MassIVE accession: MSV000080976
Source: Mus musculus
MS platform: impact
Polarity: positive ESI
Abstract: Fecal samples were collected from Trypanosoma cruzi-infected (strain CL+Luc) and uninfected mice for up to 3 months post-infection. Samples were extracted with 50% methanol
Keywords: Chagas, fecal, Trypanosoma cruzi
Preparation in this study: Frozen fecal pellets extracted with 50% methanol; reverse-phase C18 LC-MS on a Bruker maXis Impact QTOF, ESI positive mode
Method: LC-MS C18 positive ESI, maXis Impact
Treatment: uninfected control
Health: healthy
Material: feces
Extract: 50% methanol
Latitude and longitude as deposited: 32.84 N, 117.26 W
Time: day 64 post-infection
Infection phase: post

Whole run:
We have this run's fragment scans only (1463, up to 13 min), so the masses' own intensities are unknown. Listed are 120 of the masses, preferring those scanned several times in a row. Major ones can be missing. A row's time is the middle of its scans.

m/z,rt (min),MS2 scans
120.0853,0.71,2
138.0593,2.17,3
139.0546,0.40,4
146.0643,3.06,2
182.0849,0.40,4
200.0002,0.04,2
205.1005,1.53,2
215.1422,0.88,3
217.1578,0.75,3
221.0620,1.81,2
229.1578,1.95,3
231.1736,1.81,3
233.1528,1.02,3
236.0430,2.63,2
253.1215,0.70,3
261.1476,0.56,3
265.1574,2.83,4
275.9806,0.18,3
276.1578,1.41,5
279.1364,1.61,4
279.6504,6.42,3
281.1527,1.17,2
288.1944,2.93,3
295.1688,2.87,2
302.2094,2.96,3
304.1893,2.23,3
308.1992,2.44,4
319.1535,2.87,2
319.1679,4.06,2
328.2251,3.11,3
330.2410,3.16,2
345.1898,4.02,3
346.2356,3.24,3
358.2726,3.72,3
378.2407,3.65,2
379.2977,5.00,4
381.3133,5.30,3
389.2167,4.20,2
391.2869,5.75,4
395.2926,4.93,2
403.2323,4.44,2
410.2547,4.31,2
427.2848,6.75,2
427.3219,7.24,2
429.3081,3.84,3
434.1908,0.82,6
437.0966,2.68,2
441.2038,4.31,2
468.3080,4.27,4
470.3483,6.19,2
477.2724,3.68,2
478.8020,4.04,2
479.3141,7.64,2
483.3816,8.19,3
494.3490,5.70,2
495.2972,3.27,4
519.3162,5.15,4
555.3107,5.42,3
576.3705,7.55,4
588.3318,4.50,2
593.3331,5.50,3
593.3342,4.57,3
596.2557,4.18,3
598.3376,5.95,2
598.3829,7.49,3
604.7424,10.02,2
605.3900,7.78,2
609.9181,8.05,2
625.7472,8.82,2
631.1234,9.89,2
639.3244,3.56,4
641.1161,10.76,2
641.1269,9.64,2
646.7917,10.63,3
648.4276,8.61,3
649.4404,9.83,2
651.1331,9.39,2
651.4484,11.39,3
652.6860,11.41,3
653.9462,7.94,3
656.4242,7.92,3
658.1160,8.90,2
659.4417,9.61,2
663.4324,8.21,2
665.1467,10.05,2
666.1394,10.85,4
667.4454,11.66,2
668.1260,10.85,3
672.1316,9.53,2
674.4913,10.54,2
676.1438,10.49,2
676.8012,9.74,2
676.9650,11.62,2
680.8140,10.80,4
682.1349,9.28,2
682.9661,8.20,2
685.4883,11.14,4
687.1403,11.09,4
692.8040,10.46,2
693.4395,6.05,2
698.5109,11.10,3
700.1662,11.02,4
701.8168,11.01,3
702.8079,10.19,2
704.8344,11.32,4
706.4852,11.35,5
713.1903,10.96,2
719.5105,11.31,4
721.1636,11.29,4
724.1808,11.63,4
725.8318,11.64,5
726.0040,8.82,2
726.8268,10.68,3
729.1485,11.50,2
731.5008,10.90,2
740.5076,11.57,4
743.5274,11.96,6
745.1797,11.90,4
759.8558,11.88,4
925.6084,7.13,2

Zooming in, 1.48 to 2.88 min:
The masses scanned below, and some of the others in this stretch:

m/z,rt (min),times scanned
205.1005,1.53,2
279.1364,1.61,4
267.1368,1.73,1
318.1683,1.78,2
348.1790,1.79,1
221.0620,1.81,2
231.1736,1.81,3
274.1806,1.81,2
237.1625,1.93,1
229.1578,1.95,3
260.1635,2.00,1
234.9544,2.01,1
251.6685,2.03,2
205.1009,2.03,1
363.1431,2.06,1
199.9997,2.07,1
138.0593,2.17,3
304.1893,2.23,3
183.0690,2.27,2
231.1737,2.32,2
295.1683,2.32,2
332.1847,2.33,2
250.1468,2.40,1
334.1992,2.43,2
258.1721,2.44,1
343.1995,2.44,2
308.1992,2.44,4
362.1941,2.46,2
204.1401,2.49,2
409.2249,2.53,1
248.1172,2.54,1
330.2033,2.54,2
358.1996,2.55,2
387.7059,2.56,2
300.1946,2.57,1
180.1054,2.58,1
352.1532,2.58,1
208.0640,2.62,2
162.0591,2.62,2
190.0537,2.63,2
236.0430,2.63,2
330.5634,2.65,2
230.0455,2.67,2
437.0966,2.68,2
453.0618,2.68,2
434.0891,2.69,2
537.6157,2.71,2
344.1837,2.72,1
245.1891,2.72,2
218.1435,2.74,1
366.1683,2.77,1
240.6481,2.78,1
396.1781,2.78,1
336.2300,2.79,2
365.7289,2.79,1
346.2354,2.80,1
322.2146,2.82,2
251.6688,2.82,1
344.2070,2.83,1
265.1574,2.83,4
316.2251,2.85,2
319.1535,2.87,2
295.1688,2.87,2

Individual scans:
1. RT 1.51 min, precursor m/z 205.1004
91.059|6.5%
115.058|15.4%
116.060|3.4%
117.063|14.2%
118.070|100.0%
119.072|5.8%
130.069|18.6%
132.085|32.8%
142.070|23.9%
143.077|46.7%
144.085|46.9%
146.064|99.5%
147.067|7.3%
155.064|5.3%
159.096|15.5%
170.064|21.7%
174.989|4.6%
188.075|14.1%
Ion C11H13N2O2+, likely [M+H]+ of C11H12N2O2; structure open. Much of the strong signal is not assigned to this ion.

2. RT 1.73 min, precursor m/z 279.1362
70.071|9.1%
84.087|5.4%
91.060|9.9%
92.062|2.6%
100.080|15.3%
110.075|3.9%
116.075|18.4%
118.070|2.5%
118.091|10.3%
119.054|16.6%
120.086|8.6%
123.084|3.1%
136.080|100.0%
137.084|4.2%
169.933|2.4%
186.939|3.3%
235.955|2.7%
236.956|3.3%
Ion C14H19N2O4+, likely [M+H]+ of C14H18N2O4; structure open. Much of the strong signal is not assigned to this ion.

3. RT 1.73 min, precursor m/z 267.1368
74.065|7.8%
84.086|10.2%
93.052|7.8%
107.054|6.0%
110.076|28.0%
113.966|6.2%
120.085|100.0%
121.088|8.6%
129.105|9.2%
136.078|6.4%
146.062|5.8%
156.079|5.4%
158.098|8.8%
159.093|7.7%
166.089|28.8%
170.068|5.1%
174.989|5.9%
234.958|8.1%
Best ion formula, uncertain: C13H19N2O4+. A better scan would help confirm this. Much of the strong signal is not assigned to this ion.

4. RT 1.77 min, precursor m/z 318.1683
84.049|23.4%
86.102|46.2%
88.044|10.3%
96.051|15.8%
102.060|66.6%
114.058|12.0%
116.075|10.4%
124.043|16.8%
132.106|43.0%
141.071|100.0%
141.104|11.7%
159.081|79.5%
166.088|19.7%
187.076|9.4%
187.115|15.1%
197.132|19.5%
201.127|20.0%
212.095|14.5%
Composition C13H24N3O6+; not identified further. A better scan would help confirm this. Much of the strong signal is not assigned to this ion.

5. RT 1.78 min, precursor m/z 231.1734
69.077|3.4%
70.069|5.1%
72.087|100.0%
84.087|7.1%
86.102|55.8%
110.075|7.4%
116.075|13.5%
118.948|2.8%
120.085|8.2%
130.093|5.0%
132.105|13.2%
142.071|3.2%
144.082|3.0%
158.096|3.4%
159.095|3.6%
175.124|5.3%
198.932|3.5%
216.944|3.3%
Composition C11H23N2O3+; not identified further. A better scan would help confirm this. Much of the strong signal is not assigned to this ion.

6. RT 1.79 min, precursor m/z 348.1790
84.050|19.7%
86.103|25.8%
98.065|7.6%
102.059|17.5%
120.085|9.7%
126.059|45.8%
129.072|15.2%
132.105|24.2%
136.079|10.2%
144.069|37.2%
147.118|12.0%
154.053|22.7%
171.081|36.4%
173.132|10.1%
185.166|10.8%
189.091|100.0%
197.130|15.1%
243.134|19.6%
Ion C14H26N3O7+, likely [M+H]+ of C14H25N3O7; structure open. A better scan would help confirm this.
Ranked candidates for C14H25N3O7 [M+H]+:
  Ser-Glu-Leu, CC(C)CC(NC(=O)C(CCC(=O)O)NC(=O)C(N)CO)C(=O)O, p=0.10
  Ser-Glu-Ile, CCC(C)C(NC(=O)C(CCC(=O)O)NC(=O)C(N)CO)C(=O)O, p=0.08
  not listed, p=0.82
Annotated peaks:
  147.118: C11H15+
  171.081: C12H11O+
  173.132: C13H17+
  185.166: C10H21N2O+ loss of C4H5NO6
  197.130: C10H17N2O2+ loss of C4H9NO5
  243.134: C11H19N2O4+ loss of C3H7NO3

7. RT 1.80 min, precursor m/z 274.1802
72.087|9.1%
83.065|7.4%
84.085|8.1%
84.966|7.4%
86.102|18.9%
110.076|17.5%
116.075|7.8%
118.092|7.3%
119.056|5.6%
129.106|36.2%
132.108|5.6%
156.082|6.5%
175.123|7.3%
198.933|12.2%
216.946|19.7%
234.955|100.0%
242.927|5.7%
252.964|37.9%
Unknown.

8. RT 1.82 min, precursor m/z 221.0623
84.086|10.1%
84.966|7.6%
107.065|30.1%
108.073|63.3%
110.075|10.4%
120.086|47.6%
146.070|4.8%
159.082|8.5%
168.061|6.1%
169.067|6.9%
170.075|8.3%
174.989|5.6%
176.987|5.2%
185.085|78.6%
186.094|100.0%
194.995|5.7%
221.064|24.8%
Best ion formula, uncertain: C9H15Cl2N2+. A better scan would help confirm this.
Annotated peaks:
  170.075: C9H13ClN+ loss of H2ClN
  185.085: C9H14ClN2+ loss of HCl
  221.064: precursor

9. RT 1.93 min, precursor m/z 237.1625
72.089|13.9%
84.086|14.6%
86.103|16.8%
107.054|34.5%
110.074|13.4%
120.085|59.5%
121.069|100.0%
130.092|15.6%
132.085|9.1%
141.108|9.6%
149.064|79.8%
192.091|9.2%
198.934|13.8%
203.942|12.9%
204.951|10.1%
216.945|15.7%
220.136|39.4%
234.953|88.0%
Losses from the precursor: NH3 to 220.136.

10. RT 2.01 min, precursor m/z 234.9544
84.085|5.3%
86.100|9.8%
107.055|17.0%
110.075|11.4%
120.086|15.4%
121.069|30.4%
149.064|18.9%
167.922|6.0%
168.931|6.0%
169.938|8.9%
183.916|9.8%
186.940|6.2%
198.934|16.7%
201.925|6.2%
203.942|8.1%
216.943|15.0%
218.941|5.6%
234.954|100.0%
Likely inorganic or metal-containing ion. A better scan would help confirm this.

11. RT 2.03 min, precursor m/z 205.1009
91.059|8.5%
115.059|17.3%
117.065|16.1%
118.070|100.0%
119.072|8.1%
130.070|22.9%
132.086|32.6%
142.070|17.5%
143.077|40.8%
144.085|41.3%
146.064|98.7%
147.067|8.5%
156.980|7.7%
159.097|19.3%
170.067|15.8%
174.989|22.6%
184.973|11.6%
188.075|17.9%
Ion C11H13N2O2+, likely [M+H]+ of C11H12N2O2; structure open. Much of the strong signal is not assigned to this ion.

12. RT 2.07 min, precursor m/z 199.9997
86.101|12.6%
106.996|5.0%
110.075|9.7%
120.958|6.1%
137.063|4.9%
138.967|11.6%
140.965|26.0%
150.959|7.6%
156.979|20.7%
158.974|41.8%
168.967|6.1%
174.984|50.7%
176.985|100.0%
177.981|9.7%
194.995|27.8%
Likely inorganic or metal-containing ion.

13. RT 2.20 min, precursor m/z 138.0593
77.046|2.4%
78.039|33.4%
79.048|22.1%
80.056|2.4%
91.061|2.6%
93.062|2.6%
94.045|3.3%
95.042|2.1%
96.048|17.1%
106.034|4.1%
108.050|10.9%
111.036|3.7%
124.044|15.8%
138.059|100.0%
Losses from the precursor: CH2O to 108.050, CH4O to 106.034, C2H2O to 96.048.

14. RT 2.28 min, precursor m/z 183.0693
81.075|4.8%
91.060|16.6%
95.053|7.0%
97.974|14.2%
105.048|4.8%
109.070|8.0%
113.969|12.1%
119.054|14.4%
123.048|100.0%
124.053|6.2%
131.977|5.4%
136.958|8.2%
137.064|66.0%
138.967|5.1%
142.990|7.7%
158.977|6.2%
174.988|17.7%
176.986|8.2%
Losses from the precursor: CH2O2 to 137.064, C2H4O2 to 123.048, CH2O2 + H2O to 119.054. Formula candidates: C6H15O4S+, score 0.42.

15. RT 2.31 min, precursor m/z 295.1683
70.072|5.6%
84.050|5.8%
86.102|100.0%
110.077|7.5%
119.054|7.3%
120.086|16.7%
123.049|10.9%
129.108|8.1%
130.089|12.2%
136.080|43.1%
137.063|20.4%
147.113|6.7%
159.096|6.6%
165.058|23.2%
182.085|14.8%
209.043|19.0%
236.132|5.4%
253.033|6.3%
Best ion formula, uncertain: C15H23N2O4+. A better scan would help confirm this. Much of the strong signal is not assigned to this ion.

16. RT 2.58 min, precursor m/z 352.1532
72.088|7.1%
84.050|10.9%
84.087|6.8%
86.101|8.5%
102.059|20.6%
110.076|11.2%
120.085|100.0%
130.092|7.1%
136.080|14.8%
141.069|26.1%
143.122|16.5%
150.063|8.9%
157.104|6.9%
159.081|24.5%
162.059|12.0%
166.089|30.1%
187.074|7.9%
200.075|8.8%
Ion C16H22N3O6+, likely [M+H]+ of C16H21N3O6; structure open.

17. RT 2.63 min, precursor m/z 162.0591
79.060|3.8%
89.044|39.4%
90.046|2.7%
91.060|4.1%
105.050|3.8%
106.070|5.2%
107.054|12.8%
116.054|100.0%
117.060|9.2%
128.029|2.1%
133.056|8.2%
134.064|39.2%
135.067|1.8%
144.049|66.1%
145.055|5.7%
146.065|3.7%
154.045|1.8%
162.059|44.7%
Ion C6H12NO2S+, likely [M+H]+ of C6H11NO2S; structure open. A better scan would help confirm this.
Annotated peaks:
  106.070: C4H12NS+ loss of C2O2
  107.054: C4H11OS+ loss of C2HNO
  116.054: C5H10NS+ loss of CH2O2
  134.064: C5H12NOS+ loss of CO
  144.049: C6H10NOS+ loss of H2O
  162.059: precursor

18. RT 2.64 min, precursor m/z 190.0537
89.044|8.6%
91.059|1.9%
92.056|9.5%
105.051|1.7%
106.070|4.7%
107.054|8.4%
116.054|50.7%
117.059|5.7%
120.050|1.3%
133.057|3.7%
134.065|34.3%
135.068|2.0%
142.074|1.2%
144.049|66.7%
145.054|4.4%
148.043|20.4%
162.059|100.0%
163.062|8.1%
Likely metal adduct ion.

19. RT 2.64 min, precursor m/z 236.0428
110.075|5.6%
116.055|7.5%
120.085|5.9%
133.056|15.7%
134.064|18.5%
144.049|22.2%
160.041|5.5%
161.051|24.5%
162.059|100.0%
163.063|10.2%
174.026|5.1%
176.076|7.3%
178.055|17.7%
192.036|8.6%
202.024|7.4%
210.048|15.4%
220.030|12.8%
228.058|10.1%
Formula candidates: C8H14NO3S2+, score 0.30.

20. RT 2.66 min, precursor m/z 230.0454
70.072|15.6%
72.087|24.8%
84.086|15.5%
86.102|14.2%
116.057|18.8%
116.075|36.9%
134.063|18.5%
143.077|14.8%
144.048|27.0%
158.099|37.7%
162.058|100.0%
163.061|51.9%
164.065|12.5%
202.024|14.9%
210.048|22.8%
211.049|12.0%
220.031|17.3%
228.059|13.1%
Best ion formula, uncertain: C7H13NNaO4S+. This ion alone may not settle the call. Much of the strong signal is not assigned to this ion.

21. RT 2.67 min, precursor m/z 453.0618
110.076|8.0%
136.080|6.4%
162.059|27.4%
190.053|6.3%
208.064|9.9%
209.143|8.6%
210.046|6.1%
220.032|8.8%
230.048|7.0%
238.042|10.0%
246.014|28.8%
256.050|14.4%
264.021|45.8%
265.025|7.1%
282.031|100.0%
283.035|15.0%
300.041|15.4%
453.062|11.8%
Formula candidates: C18H17N2O10S+, score 0.28.

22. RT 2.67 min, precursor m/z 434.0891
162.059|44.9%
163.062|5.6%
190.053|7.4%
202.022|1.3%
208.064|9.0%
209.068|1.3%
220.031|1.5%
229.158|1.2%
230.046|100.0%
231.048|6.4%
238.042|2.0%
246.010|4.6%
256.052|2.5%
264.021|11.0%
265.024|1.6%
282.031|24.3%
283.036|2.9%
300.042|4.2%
Formula candidates: C15H20N3O10S+, score 0.33.

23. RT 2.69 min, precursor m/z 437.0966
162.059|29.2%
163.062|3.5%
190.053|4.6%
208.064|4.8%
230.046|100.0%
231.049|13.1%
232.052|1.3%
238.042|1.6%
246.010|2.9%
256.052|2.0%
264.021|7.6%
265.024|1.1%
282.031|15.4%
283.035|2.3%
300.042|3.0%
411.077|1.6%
Best ion formula, uncertain: C20H18N2NaO8+.

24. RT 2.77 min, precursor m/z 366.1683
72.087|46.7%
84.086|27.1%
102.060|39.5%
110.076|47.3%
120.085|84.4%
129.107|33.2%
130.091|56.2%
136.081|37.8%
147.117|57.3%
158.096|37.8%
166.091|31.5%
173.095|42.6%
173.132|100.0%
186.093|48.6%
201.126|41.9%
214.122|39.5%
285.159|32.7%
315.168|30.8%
Best ion formula, uncertain: C17H24N3O6+. A better scan would help confirm this.

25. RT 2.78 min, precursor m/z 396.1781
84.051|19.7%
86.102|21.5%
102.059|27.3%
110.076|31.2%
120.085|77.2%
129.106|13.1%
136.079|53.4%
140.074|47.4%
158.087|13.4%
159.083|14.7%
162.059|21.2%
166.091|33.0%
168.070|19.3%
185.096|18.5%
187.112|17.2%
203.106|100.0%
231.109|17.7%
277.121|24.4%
Ion C18H26N3O7+, likely [M+H]+ of C18H25N3O7; structure open.

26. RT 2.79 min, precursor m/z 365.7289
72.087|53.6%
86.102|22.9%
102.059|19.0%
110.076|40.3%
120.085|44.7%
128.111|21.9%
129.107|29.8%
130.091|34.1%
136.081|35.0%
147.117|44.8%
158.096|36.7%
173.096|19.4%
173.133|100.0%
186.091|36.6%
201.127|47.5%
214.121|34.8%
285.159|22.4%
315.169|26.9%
Not annotated.

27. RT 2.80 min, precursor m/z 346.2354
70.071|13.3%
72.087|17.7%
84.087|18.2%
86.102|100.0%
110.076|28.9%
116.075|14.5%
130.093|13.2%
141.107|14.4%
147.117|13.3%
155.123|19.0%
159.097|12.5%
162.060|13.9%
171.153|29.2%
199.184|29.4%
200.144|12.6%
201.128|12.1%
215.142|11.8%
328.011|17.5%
Best ion formula, uncertain: C16H32N3O5+. A better scan would help confirm this. Much of the strong signal is not assigned to this ion.

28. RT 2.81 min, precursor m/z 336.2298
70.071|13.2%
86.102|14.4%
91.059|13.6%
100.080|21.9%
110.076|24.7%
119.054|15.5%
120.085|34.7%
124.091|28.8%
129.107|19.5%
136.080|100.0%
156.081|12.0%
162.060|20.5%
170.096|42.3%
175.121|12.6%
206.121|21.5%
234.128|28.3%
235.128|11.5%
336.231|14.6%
Best ion formula, uncertain: C18H30N3O3+. A better scan would help confirm this. Much of the strong signal is not assigned to this ion.

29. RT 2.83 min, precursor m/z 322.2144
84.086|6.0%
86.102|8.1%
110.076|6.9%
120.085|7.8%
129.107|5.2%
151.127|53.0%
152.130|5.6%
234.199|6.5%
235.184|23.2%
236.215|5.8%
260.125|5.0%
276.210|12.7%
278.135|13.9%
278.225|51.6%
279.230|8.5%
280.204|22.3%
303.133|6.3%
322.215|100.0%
Losses from the precursor: C2H2O to 280.204, CO2 to 278.225, CH2O2 to 276.210, C3H2O3 to 236.215.

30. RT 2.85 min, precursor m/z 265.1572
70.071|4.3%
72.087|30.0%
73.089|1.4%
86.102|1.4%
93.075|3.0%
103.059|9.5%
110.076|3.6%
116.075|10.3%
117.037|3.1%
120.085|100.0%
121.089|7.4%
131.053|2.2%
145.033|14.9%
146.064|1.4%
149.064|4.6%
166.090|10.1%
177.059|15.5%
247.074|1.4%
Ion C14H21N2O3+, likely [M+H]+ of C14H20N2O3; structure open. Much of the strong signal is not assigned to this ion.

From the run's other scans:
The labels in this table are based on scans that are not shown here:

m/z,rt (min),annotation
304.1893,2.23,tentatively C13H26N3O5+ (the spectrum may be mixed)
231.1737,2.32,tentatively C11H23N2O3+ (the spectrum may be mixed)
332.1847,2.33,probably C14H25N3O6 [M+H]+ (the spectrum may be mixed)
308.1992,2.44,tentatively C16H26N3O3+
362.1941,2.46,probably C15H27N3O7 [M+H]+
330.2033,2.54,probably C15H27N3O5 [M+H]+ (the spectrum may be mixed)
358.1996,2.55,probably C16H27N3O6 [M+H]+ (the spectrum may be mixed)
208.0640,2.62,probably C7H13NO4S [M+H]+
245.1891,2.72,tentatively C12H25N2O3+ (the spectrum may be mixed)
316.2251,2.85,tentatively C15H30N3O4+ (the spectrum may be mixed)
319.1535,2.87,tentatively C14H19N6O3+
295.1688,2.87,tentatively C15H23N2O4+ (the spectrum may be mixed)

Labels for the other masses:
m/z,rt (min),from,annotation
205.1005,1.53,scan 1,probably C11H12N2O2 [M+H]+ (the spectrum may be mixed)
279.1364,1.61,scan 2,probably C14H18N2O4 [M+H]+ (the spectrum may be mixed)
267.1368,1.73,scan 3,tentatively C13H19N2O4+ (the spectrum may be mixed)
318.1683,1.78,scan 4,probably C13H24N3O6+ (the spectrum may be mixed)
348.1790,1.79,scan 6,probably C14H25N3O7 [M+H]+
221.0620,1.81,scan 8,tentatively C9H15Cl2N2+
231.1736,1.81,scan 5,probably C11H23N2O3+ (the spectrum may be mixed)
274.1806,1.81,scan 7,unknown
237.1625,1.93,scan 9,unknown
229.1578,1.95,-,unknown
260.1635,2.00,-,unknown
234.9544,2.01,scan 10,probably an inorganic or metal-containing ion
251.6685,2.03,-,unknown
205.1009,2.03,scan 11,probably C11H12N2O2 [M+H]+ (the spectrum may be mixed)
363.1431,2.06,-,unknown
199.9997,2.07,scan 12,probably an inorganic or metal-containing ion
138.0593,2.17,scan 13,unknown
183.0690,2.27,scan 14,unknown
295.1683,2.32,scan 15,tentatively C15H23N2O4+ (the spectrum may be mixed)
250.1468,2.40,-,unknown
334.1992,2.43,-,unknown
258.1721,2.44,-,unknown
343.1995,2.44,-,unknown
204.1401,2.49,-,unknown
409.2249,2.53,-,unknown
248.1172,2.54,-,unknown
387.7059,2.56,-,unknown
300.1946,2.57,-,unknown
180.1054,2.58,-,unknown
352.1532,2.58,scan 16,probably C16H21N3O6 [M+H]+
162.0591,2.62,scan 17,probably C6H11NO2S [M+H]+
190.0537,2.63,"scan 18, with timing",probably [M+H-H2O]+ of the molecule that gives 208.0640 (C7H13NO4S)
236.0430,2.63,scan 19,unknown
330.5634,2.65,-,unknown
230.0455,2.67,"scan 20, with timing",probably [M+Na]+ of the molecule that gives 208.0640 (C7H13NO4S)
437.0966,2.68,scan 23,tentatively C20H18N2NaO8+
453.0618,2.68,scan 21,unknown
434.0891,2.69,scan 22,unknown
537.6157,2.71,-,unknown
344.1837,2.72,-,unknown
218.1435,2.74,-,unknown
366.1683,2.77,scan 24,tentatively C17H24N3O6+
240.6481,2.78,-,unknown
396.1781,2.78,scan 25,probably C18H25N3O7 [M+H]+
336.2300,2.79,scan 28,tentatively C18H30N3O3+ (the spectrum may be mixed)
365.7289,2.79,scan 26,unknown
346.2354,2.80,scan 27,tentatively C16H32N3O5+ (the spectrum may be mixed)
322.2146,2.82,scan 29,unknown
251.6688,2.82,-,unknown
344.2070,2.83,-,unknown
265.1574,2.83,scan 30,probably C14H20N2O3 [M+H]+ (the spectrum may be mixed)

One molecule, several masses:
- At 2.62 min, 3 masses probably come from one molecule, C7H13NO4S: 208.0640 [M+H]+, 230.0455 [M+Na]+ and 190.0537 [M+H-H2O]+.